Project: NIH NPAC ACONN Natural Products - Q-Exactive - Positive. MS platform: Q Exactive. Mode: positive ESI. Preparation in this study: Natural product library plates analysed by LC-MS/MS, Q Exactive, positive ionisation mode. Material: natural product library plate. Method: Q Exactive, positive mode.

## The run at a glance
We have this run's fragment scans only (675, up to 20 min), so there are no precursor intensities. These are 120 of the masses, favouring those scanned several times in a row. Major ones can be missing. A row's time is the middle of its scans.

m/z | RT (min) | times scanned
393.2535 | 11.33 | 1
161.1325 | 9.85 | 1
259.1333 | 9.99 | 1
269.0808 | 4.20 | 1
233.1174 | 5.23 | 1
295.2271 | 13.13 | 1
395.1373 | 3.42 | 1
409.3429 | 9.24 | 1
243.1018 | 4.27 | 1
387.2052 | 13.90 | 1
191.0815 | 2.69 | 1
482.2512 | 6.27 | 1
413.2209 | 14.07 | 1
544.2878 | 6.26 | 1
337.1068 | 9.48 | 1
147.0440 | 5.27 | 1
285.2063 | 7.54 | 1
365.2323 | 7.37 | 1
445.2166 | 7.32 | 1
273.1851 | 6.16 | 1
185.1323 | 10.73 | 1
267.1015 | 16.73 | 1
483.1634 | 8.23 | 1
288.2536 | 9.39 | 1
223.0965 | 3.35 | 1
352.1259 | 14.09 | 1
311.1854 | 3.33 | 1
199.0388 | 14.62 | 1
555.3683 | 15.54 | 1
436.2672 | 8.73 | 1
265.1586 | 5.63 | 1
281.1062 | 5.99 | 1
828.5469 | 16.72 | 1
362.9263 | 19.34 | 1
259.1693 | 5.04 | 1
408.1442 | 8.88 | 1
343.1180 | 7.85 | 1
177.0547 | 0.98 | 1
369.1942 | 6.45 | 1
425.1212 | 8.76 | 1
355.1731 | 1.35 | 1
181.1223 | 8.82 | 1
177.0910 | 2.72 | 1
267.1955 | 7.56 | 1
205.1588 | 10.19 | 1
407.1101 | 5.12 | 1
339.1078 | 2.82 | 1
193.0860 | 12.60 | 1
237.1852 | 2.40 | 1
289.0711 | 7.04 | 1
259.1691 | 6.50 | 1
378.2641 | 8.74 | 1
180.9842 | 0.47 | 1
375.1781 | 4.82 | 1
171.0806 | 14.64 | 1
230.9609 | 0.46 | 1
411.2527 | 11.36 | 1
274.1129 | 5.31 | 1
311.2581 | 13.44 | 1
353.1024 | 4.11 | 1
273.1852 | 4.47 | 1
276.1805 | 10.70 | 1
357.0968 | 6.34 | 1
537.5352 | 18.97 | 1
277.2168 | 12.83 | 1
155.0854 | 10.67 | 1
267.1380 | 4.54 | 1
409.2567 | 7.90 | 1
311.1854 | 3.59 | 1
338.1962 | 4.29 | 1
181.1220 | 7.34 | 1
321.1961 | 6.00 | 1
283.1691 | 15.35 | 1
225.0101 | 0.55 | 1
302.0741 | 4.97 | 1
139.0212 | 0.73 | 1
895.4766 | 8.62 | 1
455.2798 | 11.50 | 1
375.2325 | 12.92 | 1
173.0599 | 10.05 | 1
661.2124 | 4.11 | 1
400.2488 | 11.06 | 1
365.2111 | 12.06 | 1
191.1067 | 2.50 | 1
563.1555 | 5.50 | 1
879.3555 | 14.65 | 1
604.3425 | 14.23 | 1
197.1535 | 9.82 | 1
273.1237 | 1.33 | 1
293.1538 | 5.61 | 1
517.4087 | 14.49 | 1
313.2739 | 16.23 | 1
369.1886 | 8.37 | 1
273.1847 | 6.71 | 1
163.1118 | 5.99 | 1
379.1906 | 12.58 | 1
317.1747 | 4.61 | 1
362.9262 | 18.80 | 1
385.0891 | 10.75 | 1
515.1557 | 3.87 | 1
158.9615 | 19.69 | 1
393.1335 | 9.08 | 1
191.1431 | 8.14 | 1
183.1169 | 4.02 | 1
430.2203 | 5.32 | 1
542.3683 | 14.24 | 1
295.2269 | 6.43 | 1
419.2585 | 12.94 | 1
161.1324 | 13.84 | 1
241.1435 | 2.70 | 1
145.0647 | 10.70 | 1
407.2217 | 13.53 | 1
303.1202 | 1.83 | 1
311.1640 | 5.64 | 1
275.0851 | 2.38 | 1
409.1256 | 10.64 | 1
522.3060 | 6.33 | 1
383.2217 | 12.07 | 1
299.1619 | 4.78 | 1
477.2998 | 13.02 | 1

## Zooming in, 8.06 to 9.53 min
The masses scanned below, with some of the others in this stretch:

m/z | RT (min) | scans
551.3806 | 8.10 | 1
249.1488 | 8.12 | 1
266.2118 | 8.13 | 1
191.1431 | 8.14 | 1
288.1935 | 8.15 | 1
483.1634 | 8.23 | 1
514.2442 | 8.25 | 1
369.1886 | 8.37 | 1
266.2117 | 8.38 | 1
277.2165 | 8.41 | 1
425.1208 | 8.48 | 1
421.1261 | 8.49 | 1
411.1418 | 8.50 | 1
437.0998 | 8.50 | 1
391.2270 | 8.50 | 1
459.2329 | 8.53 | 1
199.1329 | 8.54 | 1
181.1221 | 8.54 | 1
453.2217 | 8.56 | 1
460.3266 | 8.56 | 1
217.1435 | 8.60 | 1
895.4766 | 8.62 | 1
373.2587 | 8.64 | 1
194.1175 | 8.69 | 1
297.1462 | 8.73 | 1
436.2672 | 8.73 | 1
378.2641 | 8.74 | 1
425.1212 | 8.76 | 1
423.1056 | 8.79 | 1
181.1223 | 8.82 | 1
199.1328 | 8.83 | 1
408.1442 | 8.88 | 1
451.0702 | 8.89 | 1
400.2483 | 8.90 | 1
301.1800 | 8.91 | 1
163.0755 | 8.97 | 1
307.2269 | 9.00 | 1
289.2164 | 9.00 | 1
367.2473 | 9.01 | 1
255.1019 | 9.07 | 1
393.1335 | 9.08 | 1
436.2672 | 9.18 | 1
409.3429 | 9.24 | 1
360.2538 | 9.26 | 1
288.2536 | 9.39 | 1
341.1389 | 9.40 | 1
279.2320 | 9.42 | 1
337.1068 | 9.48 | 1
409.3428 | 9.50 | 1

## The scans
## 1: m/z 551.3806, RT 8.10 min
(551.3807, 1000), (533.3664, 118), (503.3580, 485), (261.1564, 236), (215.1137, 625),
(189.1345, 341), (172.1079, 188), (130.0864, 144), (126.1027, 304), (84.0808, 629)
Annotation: Best ion formula, uncertain: C29H51N4O6+. Estimated probability 0.56.
Peak formulas, by exact mass:
  84.0808 C5H10N+
  126.1027 C6H12N3+
  130.0864 C6H12NO2+
  172.1079 C7H14N3O2+
  189.1345 C7H17N4O2+
  215.1137 C8H15N4O3+
  261.1564 C10H21N4O4+
  503.3580 C28H47N4O4+ loss of CH4O2
  551.3807 C29H51N4O6+ precursor

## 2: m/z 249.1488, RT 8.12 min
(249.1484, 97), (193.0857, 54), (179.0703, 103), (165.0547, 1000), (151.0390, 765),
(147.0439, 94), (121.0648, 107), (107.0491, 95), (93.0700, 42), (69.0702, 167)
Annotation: The ion is C15H21O3+. Estimated probability 1.00.
Peak formulas, by exact mass:
  69.0702 C5H9+
  93.0700 C7H9+
  107.0491 C7H7O+
  121.0648 C8H9O+
  147.0439 C9H7O2+
  151.0390 C8H7O3+ loss of C7H14
  165.0547 C9H9O3+ loss of C6H12
  179.0703 C10H11O3+ loss of C5H10
  193.0857 C11H13O3+ loss of C4H8
  249.1484 C15H21O3+ precursor

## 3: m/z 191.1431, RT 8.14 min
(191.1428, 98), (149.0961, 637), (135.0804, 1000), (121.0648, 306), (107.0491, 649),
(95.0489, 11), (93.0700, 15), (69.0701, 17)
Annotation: The ion is C13H19O+. Estimated probability 1.00.
Peak formulas, by exact mass:
  107.0491 C7H7O+ loss of C6H12
  121.0648 C8H9O+ loss of C5H10
  135.0804 C9H11O+ loss of C4H8
  149.0961 C10H13O+ loss of C3H6
  191.1428 C13H19O+ precursor

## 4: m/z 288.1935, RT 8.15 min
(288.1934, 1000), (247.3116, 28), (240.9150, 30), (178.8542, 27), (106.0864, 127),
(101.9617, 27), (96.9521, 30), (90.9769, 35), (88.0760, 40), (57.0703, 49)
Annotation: C16H27NNaO2+; most likely C16H27NO2 as [M+Na]+. No structure assigned. This ion alone may not settle the call. Estimated probability 0.71.
Peak formulas, by exact mass:
  57.0703 C4H9+
  88.0760 C4H10NO+
  106.0864 C4H12NO2+
  288.1934 C16H27NNaO2+ precursor

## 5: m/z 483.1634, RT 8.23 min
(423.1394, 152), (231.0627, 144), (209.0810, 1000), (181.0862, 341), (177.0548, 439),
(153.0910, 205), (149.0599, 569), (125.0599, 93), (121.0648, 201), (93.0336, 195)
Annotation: C24H28NaO9+; most likely C24H28O9 as [M+Na]+. No structure assigned. This scan alone may not settle the call. Estimated probability 0.76.
Peak formulas, by exact mass:
  93.0336 C6H5O+
  121.0648 C8H9O+
  125.0599 C7H9O2+
  149.0599 C9H9O2+
  153.0910 C9H13O2+
  177.0548 C10H9O3+
  181.0862 C10H13O3+
  209.0810 C11H13O4+
  231.0627 C11H12NaO4+

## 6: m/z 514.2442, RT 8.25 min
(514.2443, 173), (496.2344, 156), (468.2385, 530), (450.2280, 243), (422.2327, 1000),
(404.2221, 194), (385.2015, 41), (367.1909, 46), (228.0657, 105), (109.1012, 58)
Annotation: C28H36NO8+; most likely C28H35NO8 as [M+H]+. No structure assigned. Estimated probability 0.94.
Possible structures for C28H35NO8 [M+H]+ (probability):
  0.28 CC(C)=CCCC1(C)Oc2cc3c(c4c2C2C(O4)C(C)(O)CCC21)CN(C(CCC(=O)O)C(=O)O)C3=O
  0.06 CC1CCC2C(C)(C)C(=O)CCC2(C)C12Cc1c(O)cc3c(c1O2)CN(C(CCC(=O)O)C(=O)O)C3=O
  0.66 none of these
Peak formulas, by exact mass:
  109.1012 C8H13+
  228.0657 C13H10NO3+
  367.1909 C23H27O4+
  385.2015 C23H29O5+
  404.2221 C26H30NO3+
  422.2327 C26H32NO4+ loss of C2H4O4
  450.2280 C27H32NO5+ loss of CH2O2 + H2O
  468.2385 C27H34NO6+ loss of CH2O2
  496.2344 C28H34NO7+ loss of H2O
  514.2443 C28H36NO8+ precursor

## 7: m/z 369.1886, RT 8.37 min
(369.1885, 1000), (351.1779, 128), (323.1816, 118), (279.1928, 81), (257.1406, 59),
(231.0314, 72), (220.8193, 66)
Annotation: Best ion formula, uncertain: C17H30NaO7+.

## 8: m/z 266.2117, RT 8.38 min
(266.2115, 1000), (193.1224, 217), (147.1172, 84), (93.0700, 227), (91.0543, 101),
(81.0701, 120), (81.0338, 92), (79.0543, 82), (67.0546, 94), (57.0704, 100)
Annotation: C16H28NO2+; most likely C16H27NO2 as [M+H]+. No structure assigned. Estimated probability 0.77.
Peak formulas, by exact mass:
  57.0704 C4H9+
  67.0546 C5H7+
  79.0543 C6H7+
  81.0338 C5H5O+
  81.0701 C6H9+
  91.0543 C7H7+
  93.0700 C7H9+
  147.1172 C11H15+
  193.1224 C12H17O2+ loss of C4H11N
  266.2115 C16H28NO2+ precursor

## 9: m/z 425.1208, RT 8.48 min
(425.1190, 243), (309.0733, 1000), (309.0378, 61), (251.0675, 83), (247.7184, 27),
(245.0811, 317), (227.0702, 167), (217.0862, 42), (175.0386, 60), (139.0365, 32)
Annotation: C21H22NaO8+; most likely C21H22O8 as [M+Na]+. No structure assigned. Estimated probability 0.99.
Possible structures for C21H22O8 [M+Na]+ (probability):
  0.45 CC(=O)OC1C(OC(=O)C2(C)OC2C)c2c(ccc3ccc(=O)oc23)OC1(C)C
  0.04 3'-Epoxyangeloyloxy-4'-acetoxy-3',4'-dihydroseselin, CC(=O)OC1c2c(ccc3ccc(=O)oc23)OC(C)(C)C1OC(=O)C1(C)OC1C
  0.51 none of these
Peak formulas, by exact mass:
  175.0386 C10H7O3+
  217.0862 C13H13O3+
  227.0702 C14H11O3+
  245.0811 C14H13O4+
  251.0675 C14H12NaO3+
  309.0378 C15H10NaO6+
  309.0733 C16H14NaO5+
  425.1190 C21H22NaO8+ precursor

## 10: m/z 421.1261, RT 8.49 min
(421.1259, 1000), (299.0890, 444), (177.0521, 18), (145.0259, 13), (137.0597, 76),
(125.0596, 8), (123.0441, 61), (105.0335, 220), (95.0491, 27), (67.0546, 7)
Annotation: C22H22NaO7+; most likely C22H22O7 as [M+Na]+. No structure assigned. Estimated probability 0.99.
Possible structures for C22H22O7 [M+Na]+ (probability):
  0.20 COC1C=C(COC(=O)c2ccccc2)C(O)C(OC(=O)c2ccccc2)C1O
  0.05 COC1C=CC(OC(=O)c2ccccc2)C(O)C1(O)COC(=O)c1ccccc1
  0.04 COC1C(OC(=O)c2ccccc2)C=CC(O)C1(O)COC(=O)c1ccccc1
  0.71 none of these
Peak formulas, by exact mass:
  95.0491 C6H7O+
  105.0335 C7H5O+
  123.0441 C7H7O2+
  137.0597 C8H9O2+
  177.0521 C8H10NaO3+
  299.0890 C15H16NaO5+
  421.1259 C22H22NaO7+ precursor

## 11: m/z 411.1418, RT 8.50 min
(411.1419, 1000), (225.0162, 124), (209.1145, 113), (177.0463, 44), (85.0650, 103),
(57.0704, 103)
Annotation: [M+Na]+ of C21H24O7; a weak lead is Heraclenol 2'-(3-methylbutanoate), CC(C)CC(=O)OC(COc1c2occc2cc2ccc(=O)oc12)C(C)(C)O or something close to it. Estimated probability 0.53.
Possible structures for C21H24O7 [M+Na]+ (probability):
  0.27 Heraclenol 2'-(3-methylbutanoate), CC(C)CC(=O)OC(COc1c2occc2cc2ccc(=O)oc12)C(C)(C)O
  0.11 CCC(C)C(=O)OC(C)(C)C(O)COc1c2occc2cc2ccc(=O)oc12 (in silico)
  0.62 none of these
Peak formulas, by exact mass:
  57.0704 C4H9+
  85.0650 C5H9O+
  209.1145 C10H18NaO3+
  225.0162 C11H6NaO4+
  411.1419 C21H24NaO7+ precursor

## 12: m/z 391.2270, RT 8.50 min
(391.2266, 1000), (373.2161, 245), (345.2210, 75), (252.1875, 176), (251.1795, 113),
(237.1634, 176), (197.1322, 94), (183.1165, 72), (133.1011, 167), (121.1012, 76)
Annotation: The ion is C26H31O3+. Estimated probability 0.97.
Peak formulas, by exact mass:
  121.1012 C9H13+
  133.1011 C10H13+
  183.1165 C14H15+
  197.1322 C15H17+
  237.1634 C18H21+
  251.1795 C19H23+
  252.1875 C19H24+•
  345.2210 C25H29O+ loss of CH2O2
  373.2161 C26H29O2+ loss of H2O
  391.2266 C26H31O3+ precursor

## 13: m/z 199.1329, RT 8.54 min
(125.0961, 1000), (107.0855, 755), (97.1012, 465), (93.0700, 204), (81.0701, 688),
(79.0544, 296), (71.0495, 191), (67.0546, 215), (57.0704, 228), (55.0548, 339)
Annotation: The ion is C11H19O3+. Estimated probability 1.00.
Peak formulas, by exact mass:
  55.0548 C4H7+
  57.0704 C4H9+
  67.0546 C5H7+
  71.0495 C4H7O+
  79.0544 C6H7+
  81.0701 C6H9+
  93.0700 C7H9+
  97.1012 C7H13+
  107.0855 C8H11+ loss of C3H8O3
  125.0961 C8H13O+ loss of C3H6O2

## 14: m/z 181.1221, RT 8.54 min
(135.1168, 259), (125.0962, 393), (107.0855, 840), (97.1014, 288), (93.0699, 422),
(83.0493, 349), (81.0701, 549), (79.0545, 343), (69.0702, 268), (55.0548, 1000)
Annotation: The ion is C11H17O2+. Estimated probability 1.00.
Peak formulas, by exact mass:
  55.0548 C4H7+
  69.0702 C5H9+
  79.0545 C6H7+
  81.0701 C6H9+
  83.0493 C5H7O+ loss of C6H10O
  93.0699 C7H9+ loss of C4H8O2
  97.1014 C7H13+ loss of C4H4O2
  107.0855 C8H11+ loss of C3H6O2
  125.0962 C8H13O+ loss of C3H4O
  135.1168 C10H15+ loss of CH2O2

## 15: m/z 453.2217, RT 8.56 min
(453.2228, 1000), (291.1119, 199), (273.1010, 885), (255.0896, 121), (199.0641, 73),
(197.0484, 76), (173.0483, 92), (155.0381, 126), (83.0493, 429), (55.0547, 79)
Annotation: By mass alone: 83.0493 C5H7O+, 55.0547 C4H7+. Formula: undetermined. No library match.

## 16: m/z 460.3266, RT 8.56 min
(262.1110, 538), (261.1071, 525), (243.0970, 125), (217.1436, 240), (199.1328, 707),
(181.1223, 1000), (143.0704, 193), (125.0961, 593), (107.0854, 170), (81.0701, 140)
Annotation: C24H46NO7+; most likely C24H42O7 as [M+NH4]+. No structure assigned. Estimated probability 0.97. Likely class: Carboxylic acids and derivatives.
Possible structures for C24H42O7 [M+NH4]+ (probability):
  0.41 ethyl homononactyl homononactate, CCOC(=O)C(C)C1CCC(CC(CC)OC(=O)C(C)C2CCC(CC(O)CC)O2)O1
  0.59 none of these
Peak formulas, by exact mass:
  81.0701 C6H9+
  107.0854 C8H11+
  125.0961 C8H13O+
  143.0704 C7H11O3+
  181.1223 C11H17O2+
  199.1328 C11H19O3+
  217.1436 C11H21O4+

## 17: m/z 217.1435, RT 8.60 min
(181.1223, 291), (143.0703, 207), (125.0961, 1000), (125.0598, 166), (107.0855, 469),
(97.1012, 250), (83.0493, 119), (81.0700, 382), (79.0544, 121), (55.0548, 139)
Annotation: The ion is C11H21O4+. Estimated probability 1.00.
Peak formulas, by exact mass:
  55.0548 C4H7+
  79.0544 C6H7+
  81.0700 C6H9+
  83.0493 C5H7O+
  97.1012 C7H13+
  107.0855 C8H11+
  125.0961 C8H13O+ loss of C3H8O3
  143.0703 C7H11O3+ loss of C4H10O
  181.1223 C11H17O2+ loss of 2 H2O

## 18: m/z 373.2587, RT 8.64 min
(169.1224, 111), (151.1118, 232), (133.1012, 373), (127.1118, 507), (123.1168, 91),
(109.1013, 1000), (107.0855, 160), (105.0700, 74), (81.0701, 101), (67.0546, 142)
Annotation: The ion is C20H37O6+. Estimated probability 1.00.
Possible structures (probability):
  0.09 verbalactone, CCCCCC1CC(O)CC(=O)OC(CCCCC)CC(O)CC(=O)O1 as [M+H]+
  0.04 4-Hydroxy-10-methyl-2-oxecanone, CC1CCCCCC(O)CC(=O)O1 as [2M+H]+
  0.04 4-hydroxy-6-(3-methylbutyl)oxan-2-one, CC(C)CCC1CC(O)CC(=O)O1 as [2M+H]+
  0.03 4-hydroxy-6-pentyloxan-2-one, CCCCCC1CC(O)CC(=O)O1 as [2M+H]+
  0.80 none of these
Peak formulas, by exact mass:
  67.0546 C5H7+
  81.0701 C6H9+
  105.0700 C8H9+
  107.0855 C8H11+
  109.1013 C8H13+
  123.1168 C9H15+
  127.1118 C8H15O+
  133.1012 C10H13+
  151.1118 C10H15O+
  169.1224 C10H17O2+

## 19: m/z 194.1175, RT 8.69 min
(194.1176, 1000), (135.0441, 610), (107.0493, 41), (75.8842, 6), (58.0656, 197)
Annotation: [M]+ of C11H16NO2; best candidate, uncertain: (4-carboxyphenyl)methyl-trimethylazanium, C[N+](C)(C)Cc1ccc(C(=O)O)cc1. Estimated probability 0.58.
Possible structures for C11H16NO2 [M]+ (probability):
  0.58 (4-carboxyphenyl)methyl-trimethylazanium, C[N+](C)(C)Cc1ccc(C(=O)O)cc1
  0.06 (3-carboxyphenyl)methyl-trimethylazanium, C[N+](C)(C)Cc1cccc(C(=O)O)c1
  0.36 none of these
Peak formulas, by exact mass:
  58.0656 C3H8N+
  107.0493 C7H7O+ loss of C4H9NO
  135.0441 C8H7O2+ loss of C3H9N
  194.1176 C11H16NO2+ precursor

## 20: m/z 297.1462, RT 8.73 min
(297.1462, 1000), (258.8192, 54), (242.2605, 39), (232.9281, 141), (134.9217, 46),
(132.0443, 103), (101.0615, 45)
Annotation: The ion is C17H22NaO3+. This ion alone may not settle the call.

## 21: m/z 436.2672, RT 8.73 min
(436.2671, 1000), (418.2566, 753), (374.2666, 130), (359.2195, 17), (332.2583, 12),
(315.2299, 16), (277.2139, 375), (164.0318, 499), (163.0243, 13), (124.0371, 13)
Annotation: C22H39NNaO6+; most likely C22H39NO6 as [M+Na]+. No structure assigned. Estimated probability 0.97.
Possible structures for C22H39NO6 [M+Na]+ (probability):
  0.42 CCCCCCC(O)CCCCCCC=CC(O)C1OC(=O)C(NC(C)=O)C1O
  0.58 none of these
Peak formulas, by exact mass:
  164.0318 C6H7NNaO3+
  277.2139 C16H30NaO2+
  374.2666 C21H37NNaO3+ loss of CH2O3
  418.2566 C22H37NNaO5+ loss of H2O
  436.2671 C22H39NNaO6+ precursor

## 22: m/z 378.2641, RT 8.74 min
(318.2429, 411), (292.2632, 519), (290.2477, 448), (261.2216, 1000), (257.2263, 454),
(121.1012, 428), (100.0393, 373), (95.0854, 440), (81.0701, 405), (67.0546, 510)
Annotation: The ion is C22H36NO4+. Estimated probability 0.99.
Peak formulas, by exact mass:
  67.0546 C5H7+
  81.0701 C6H9+
  95.0854 C7H11+
  100.0393 C4H6NO2+
  121.1012 C9H13+
  257.2263 C19H29+
  261.2216 C18H29O+
  290.2477 C19H32NO+ loss of C3H4O3
  292.2632 C19H34NO+ loss of C3H2O3
  318.2429 C20H32NO2+ loss of C2H4O2

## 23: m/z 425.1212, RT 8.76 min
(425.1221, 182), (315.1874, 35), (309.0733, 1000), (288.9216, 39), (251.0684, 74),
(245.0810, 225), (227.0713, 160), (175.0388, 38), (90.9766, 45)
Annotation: C21H22NaO8+; most likely C21H22O8 as [M+Na]+. No structure assigned. Estimated probability 0.99. Likely class: Coumarins and derivatives.
Possible structures for C21H22O8 [M+Na]+ (probability):
  0.45 CC(=O)OC1C(OC(=O)C2(C)OC2C)c2c(ccc3ccc(=O)oc23)OC1(C)C
  0.04 3'-Epoxyangeloyloxy-4'-acetoxy-3',4'-dihydroseselin, CC(=O)OC1c2c(ccc3ccc(=O)oc23)OC(C)(C)C1OC(=O)C1(C)OC1C
  0.51 none of these
Peak formulas, by exact mass:
  245.0810 C14H13O4+
  251.0684 C14H12NaO3+
  309.0733 C16H14NaO5+
  425.1221 C21H22NaO8+ precursor

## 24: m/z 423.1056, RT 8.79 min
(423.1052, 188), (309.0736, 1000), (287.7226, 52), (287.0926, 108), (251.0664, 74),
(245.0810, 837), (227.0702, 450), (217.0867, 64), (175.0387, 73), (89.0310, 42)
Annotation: Best ion formula, uncertain: C21H20NaO8+. Estimated probability 0.66.
Peak formulas, by exact mass:
  175.0387 C10H7O3+
  217.0867 C13H13O3+
  227.0702 C14H11O3+
  245.0810 C14H13O4+
  309.0736 C16H14NaO5+
  423.1052 C21H20NaO8+ precursor

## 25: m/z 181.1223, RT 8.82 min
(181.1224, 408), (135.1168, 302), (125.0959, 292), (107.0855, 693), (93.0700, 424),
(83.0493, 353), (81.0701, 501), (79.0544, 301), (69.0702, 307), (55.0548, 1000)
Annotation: The ion is C11H17O2+. Estimated probability 1.00.
Peak formulas, by exact mass:
  55.0548 C4H7+
  69.0702 C5H9+
  79.0544 C6H7+
  81.0701 C6H9+
  83.0493 C5H7O+ loss of C6H10O
  93.0700 C7H9+ loss of C4H8O2
  107.0855 C8H11+ loss of C3H6O2
  125.0959 C8H13O+ loss of C3H4O
  135.1168 C10H15+ loss of CH2O2
  181.1224 C11H17O2+ precursor

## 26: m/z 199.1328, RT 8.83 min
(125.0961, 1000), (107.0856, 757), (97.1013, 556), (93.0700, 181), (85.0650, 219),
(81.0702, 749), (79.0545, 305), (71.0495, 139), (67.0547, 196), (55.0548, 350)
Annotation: The ion is C11H19O3+. Estimated probability 1.00.
Peak formulas, by exact mass:
  55.0548 C4H7+
  67.0547 C5H7+
  71.0495 C4H7O+
  79.0545 C6H7+
  81.0702 C6H9+
  85.0650 C5H9O+
  93.0700 C7H9+
  97.1013 C7H13+
  107.0856 C8H11+ loss of C3H8O3
  125.0961 C8H13O+ loss of C3H6O2

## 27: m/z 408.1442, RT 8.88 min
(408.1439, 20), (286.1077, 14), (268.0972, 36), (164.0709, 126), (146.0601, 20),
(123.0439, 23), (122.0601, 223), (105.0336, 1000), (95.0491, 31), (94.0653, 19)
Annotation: Best ion formula, uncertain: C23H22NO6+. Estimated probability 0.50.
Peak formulas, by exact mass:
  105.0336 C7H5O+
  122.0601 C7H8NO+
  164.0709 C9H10NO2+
  408.1439 C23H22NO6+ precursor

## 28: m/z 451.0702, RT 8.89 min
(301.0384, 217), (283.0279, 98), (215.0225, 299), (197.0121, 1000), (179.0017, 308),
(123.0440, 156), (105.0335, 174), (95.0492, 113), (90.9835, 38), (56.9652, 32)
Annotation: Candidate ion formulas, none certain: C20H21O8P2+ 0.80. The first would be C20H20O8P2 as [M+H]+. Under C20H21O8P2+: peaks explained: 301.0384 C12H15O5P2+, 283.0279 C12H13O4P2+, 215.0225 C5H13O5P2+, 197.0121 C5H11O4P2+, 179.0017 C5H9O3P2+, 123.0440 C7H7O2+, 105.0335 C7H5O+, 95.0492 C6H7O+. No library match.

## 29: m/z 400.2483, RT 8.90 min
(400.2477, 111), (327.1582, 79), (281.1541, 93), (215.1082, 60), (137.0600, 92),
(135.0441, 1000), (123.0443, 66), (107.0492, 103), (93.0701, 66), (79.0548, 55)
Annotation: The ion is C24H34NO4+. Estimated probability 0.99.
Peak formulas, by exact mass:
  79.0548 C6H7+
  93.0701 C7H9+
  107.0492 C7H7O+
  123.0443 C7H7O2+
  135.0441 C8H7O2+
  137.0600 C8H9O2+
  281.1541 C19H21O2+
  327.1582 C20H23O4+ loss of C4H11N
  400.2477 C24H34NO4+ precursor

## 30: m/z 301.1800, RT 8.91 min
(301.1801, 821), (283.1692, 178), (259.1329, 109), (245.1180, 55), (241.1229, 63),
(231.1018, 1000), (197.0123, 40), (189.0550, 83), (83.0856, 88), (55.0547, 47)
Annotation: The ion is C19H25O3+. Estimated probability 0.99.
Peak formulas, by exact mass:
  55.0547 C4H7+
  83.0856 C6H11+
  189.0550 C11H9O3+
  231.1018 C14H15O3+ loss of C5H10
  241.1229 C16H17O2+ loss of C3H8O
  245.1180 C15H17O3+ loss of C4H8
  259.1329 C16H19O3+ loss of C3H6
  283.1692 C19H23O2+ loss of H2O
  301.1801 C19H25O3+ precursor

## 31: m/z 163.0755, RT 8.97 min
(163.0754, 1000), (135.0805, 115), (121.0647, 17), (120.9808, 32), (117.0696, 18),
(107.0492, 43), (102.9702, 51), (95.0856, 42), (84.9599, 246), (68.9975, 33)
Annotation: Best ion formula, uncertain: C10H11O2+.

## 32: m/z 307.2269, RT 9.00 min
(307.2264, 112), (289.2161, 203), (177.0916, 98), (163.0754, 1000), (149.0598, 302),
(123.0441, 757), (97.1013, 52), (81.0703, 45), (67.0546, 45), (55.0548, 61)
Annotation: The ion is C19H31O3+. Estimated probability 1.00.
Peak formulas, by exact mass:
  55.0548 C4H7+
  67.0546 C5H7+
  81.0703 C6H9+
  97.1013 C7H13+
  123.0441 C7H7O2+
  149.0598 C9H9O2+
  163.0754 C10H11O2+
  177.0916 C11H13O2+
  289.2161 C19H29O2+ loss of H2O
  307.2264 C19H31O3+ precursor

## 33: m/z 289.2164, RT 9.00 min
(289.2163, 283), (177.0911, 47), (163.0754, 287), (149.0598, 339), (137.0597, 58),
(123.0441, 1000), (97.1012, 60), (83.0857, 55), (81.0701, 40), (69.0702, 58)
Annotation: The ion is C19H29O2+. Estimated probability 1.00.
Peak formulas, by exact mass:
  69.0702 C5H9+
  83.0857 C6H11+
  97.1012 C7H13+
  123.0441 C7H7O2+
  137.0597 C8H9O2+
  149.0598 C9H9O2+
  163.0754 C10H11O2+
  177.0911 C11H13O2+
  289.2163 C19H29O2+ precursor

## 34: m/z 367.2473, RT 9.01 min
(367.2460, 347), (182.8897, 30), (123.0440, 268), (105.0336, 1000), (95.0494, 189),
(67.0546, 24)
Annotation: Best ion formula, uncertain: C21H35O5+. Estimated probability 0.57.
Possible structures for C21H34O5 [M+H]+ (probability):
  0.23 [1,2-diethoxy-1-(2-ethylhexoxy)ethyl] benzoate, CCCCC(CC)COC(COCC)(OCC)OC(=O)c1ccccc1
  0.04 1-[1-[2-(2-ethylhexoxy)ethoxy]ethoxy]ethyl benzoate, CCCCC(CC)COCCOC(C)OC(C)OC(=O)c1ccccc1
  0.03 1-[1-[1-(2-ethylhexoxy)ethoxy]ethoxy]ethyl benzoate, CCCCC(CC)COC(C)OC(C)OC(C)OC(=O)c1ccccc1
  0.70 none of these
Peak formulas, by exact mass:
  95.0494 C6H7O+
  105.0336 C7H5O+
  123.0440 C7H7O2+
  367.2460 C21H35O5+ precursor

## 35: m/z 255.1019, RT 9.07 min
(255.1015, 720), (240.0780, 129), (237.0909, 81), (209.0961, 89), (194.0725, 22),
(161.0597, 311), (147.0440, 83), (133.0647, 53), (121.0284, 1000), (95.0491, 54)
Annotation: C16H15O3+; most likely C16H14O3 as [M+H]+. No structure assigned. Estimated probability 0.98.
Possible structures for C16H14O3 [M+H]+ (probability):
  0.11 2'-Hydroxy-4-methoxychalcone, COc1ccc(C=CC(=O)c2ccccc2O)cc1
  0.05 1-(4-hydroxyphenyl)-3-(4-methoxyphenyl)prop-2-en-1-one, COc1ccc(C=CC(=O)c2ccc(O)cc2)cc1
  0.84 none of these
Peak formulas, by exact mass:
  95.0491 C6H7O+
  121.0284 C7H5O2+
  133.0647 C9H9O+
  147.0440 C9H7O2+
  161.0597 C10H9O2+ loss of C6H6O
  209.0961 C15H13O+ loss of CH2O2
  237.0909 C16H13O2+ loss of H2O
  240.0780 C15H12O3+•
  255.1015 C16H15O3+ precursor

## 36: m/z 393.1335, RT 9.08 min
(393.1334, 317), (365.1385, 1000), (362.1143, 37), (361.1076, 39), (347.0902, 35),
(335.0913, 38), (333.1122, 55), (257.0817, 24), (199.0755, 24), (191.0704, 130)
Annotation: The ion is C23H21O6+. Estimated probability 1.00.
Peak formulas, by exact mass:
  191.0704 C11H11O3+
  333.1122 C21H17O4+ loss of C2H4O2
  365.1385 C22H21O5+ loss of CO
  393.1334 C23H21O6+ precursor

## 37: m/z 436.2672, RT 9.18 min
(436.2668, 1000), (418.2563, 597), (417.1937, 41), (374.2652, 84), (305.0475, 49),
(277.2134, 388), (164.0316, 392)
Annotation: C22H39NNaO6+; most likely C22H39NO6 as [M+Na]+. No structure assigned. Estimated probability 0.97.
Possible structures for C22H39NO6 [M+Na]+ (probability):
  0.31 CCCCCCC(O)CCCCCCC=CC(O)C1OC(=O)C(NC(C)=O)C1O
  0.69 none of these
Peak formulas, by exact mass:
  164.0316 C6H7NNaO3+
  277.2134 C16H30NaO2+
  374.2652 C21H37NNaO3+ loss of CH2O3
  418.2563 C22H37NNaO5+ loss of H2O
  436.2668 C22H39NNaO6+ precursor

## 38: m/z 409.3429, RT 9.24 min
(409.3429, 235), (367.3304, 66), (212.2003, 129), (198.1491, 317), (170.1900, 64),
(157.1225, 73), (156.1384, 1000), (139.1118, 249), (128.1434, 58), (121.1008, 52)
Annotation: Best ion formula, uncertain: C24H45N2O3+. Estimated probability 0.84.
Peak formulas, by exact mass:
  121.1008 C9H13+
  128.1434 C8H18N+
  139.1118 C9H15O+
  156.1384 C9H18NO+
  157.1225 C9H17O2+
  170.1900 C11H24N+
  198.1491 C11H20NO2+
  212.2003 C13H26NO+
  409.3429 C24H45N2O3+ precursor

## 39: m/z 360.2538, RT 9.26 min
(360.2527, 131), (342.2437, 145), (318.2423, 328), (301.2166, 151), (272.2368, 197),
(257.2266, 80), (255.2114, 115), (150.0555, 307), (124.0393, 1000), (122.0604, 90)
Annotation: The ion is C22H34NO3+. Estimated probability 0.96.
Peak formulas, by exact mass:
  122.0604 C7H8NO+
  124.0393 C6H6NO2+
  150.0555 C8H8NO2+
  255.2114 C19H27+
  257.2266 C19H29+
  272.2368 C19H30N+ loss of C3H4O3
  301.2166 C20H29O2+ loss of C2H5NO
  318.2423 C20H32NO2+ loss of C2H2O
  342.2437 C22H32NO2+ loss of H2O
  360.2527 C22H34NO3+ precursor

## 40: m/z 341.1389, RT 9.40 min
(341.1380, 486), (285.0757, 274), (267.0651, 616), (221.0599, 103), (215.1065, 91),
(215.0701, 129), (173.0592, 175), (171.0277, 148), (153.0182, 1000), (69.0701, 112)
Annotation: Tentative: 5,7-dihydroxy-2-[4-hydroxy-3-(3-methylbut-2-enyl)phenyl]-2,3-dihydrochromen-4-one (C20H20O5, [M+H]+), CC(C)=CCc1cc(C2CC(=O)c3c(O)cc(O)cc3O2)ccc1O, or a close isomer.
Peak formulas, by exact mass:
  153.0182 C7H5O4+
  173.0592 C11H9O2+
  215.0701 C13H11O3+
  215.1065 C14H15O2+
  267.0651 C16H11O4+ loss of C4H10O
  285.0757 C16H13O5+ loss of C4H8
  341.1380 C20H21O5+ precursor

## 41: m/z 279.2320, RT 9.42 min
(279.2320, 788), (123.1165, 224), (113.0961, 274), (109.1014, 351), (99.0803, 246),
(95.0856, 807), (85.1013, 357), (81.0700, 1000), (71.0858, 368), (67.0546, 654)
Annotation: The ion is C18H31O2+. Estimated probability 1.00.
Peak formulas, by exact mass:
  67.0546 C5H7+
  71.0858 C5H11+
  81.0700 C6H9+
  85.1013 C6H13+
  95.0856 C7H11+
  99.0803 C6H11O+
  109.1014 C8H13+
  113.0961 C7H13O+
  123.1165 C9H15+
  279.2320 C18H31O2+ precursor

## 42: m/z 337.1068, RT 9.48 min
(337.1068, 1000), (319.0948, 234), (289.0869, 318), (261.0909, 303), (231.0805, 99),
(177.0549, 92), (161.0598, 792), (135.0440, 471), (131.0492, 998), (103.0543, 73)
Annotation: [M+H-H2O]+ of C20H18O6; best candidate, uncertain: Hinokinin, O=C1OCC(Cc2ccc3c(c2)OCO3)C1Cc1ccc2c(c1)OCO2. Estimated probability 0.63.
Possible structures for C20H18O6 [M+H-H2O]+ (probability):
  0.63 Hinokinin, O=C1OCC(Cc2ccc3c(c2)OCO3)C1Cc1ccc2c(c1)OCO2
  0.37 none of these
Peak formulas, by exact mass:
  103.0543 C8H7+
  131.0492 C9H7O+
  135.0440 C8H7O2+
  161.0598 C10H9O2+
  177.0549 C10H9O3+
  231.0805 C17H11O+
  261.0909 C18H13O2+ loss of C2H4O3
  289.0869 C19H13O3+ loss of CH4O2
  337.1068 C20H17O5+ precursor

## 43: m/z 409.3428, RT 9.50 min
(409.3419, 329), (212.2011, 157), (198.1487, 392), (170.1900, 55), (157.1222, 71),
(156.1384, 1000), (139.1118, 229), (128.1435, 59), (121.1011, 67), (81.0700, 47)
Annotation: Best ion formula, uncertain: C24H45N2O3+. Estimated probability 0.84.
Peak formulas, by exact mass:
  81.0700 C6H9+
  121.1011 C9H13+
  128.1435 C8H18N+
  139.1118 C9H15O+
  156.1384 C9H18NO+
  157.1222 C9H17O2+
  170.1900 C11H24N+
  198.1487 C11H20NO2+
  212.2011 C13H26NO+
  409.3419 C24H45N2O3+ precursor

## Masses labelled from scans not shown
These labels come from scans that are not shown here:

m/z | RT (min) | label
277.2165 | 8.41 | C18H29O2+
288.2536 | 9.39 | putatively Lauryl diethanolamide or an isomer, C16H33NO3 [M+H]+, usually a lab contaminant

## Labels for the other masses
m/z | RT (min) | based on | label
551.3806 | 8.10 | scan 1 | tentatively C29H51N4O6+
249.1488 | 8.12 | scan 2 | C15H21O3+
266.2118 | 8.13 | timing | probably [M+H]+ of the molecule that gives 288.1935 (C16H27NO2)
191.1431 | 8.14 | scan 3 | C13H19O+
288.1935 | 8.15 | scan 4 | probably C16H27NO2 [M+Na]+
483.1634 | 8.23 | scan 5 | probably C24H28O9 [M+Na]+
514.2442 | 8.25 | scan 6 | probably C28H35NO8 [M+H]+
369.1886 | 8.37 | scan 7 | tentatively C17H30NaO7+
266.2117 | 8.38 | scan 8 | probably C16H27NO2 [M+H]+
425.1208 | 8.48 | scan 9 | probably C21H22O8 [M+Na]+
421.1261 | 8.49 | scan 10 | probably C22H22O7 [M+Na]+
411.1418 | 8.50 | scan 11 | tentatively Heraclenol 2'-(3-methylbutanoate) or an isomer, C21H24O7 [M+Na]+
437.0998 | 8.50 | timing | probably [M+K]+ of the molecule that gives 421.1261 (C22H22O7)
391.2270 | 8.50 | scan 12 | C26H31O3+
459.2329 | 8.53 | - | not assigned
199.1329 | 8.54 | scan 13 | C11H19O3+
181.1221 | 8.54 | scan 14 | C11H17O2+
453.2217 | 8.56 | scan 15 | not assigned
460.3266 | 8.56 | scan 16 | probably C24H42O7 [M+NH4]+
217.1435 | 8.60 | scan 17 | C11H21O4+
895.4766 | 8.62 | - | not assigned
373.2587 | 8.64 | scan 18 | C20H37O6+
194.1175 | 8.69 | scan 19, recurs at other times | tentatively (4-carboxyphenyl)methyl-trimethylazanium, C11H16NO2 [M]+, usually a lab contaminant (perhaps background, or a peak's tail)
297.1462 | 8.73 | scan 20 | probably C17H22NaO3+
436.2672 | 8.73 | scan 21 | probably C22H39NO6 [M+Na]+
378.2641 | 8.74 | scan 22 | C22H36NO4+
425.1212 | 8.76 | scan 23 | probably C21H22O8 [M+Na]+
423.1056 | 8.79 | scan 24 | tentatively C21H20NaO8+
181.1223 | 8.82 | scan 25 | C11H17O2+
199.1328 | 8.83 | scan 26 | C11H19O3+
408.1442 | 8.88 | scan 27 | tentatively C23H22NO6+
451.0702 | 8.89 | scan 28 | not assigned
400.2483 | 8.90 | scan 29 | C24H34NO4+
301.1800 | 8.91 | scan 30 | C19H25O3+
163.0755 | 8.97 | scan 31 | tentatively C10H11O2+
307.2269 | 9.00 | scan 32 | C19H31O3+
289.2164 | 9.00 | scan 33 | C19H29O2+
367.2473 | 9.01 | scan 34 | tentatively C21H35O5+
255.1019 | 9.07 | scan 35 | probably C16H14O3 [M+H]+
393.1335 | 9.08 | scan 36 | C23H21O6+
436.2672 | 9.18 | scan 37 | probably C22H39NO6 [M+Na]+
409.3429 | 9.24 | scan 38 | tentatively C24H45N2O3+
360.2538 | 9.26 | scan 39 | C22H34NO3+
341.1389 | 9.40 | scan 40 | tentatively 5,7-dihydroxy-2-[4-hydroxy-3-(3-methylbut-2-enyl)phenyl]-2,3-dihydrochromen-4-one or an isomer, C20H20O5 [M+H]+
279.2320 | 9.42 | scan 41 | C18H31O2+
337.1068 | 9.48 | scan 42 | tentatively Hinokinin, C20H18O6 [M+H-H2O]+
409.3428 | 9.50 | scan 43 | tentatively C24H45N2O3+

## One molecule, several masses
- At 8.15 min, 2 masses probably come from one molecule, C16H27NO2: 288.1935 [M+Na]+ and 266.2118 [M+H]+.
- At 8.49 min, 2 masses probably come from one molecule, C22H22O7: 421.1261 [M+Na]+ and 437.0998 [M+K]+.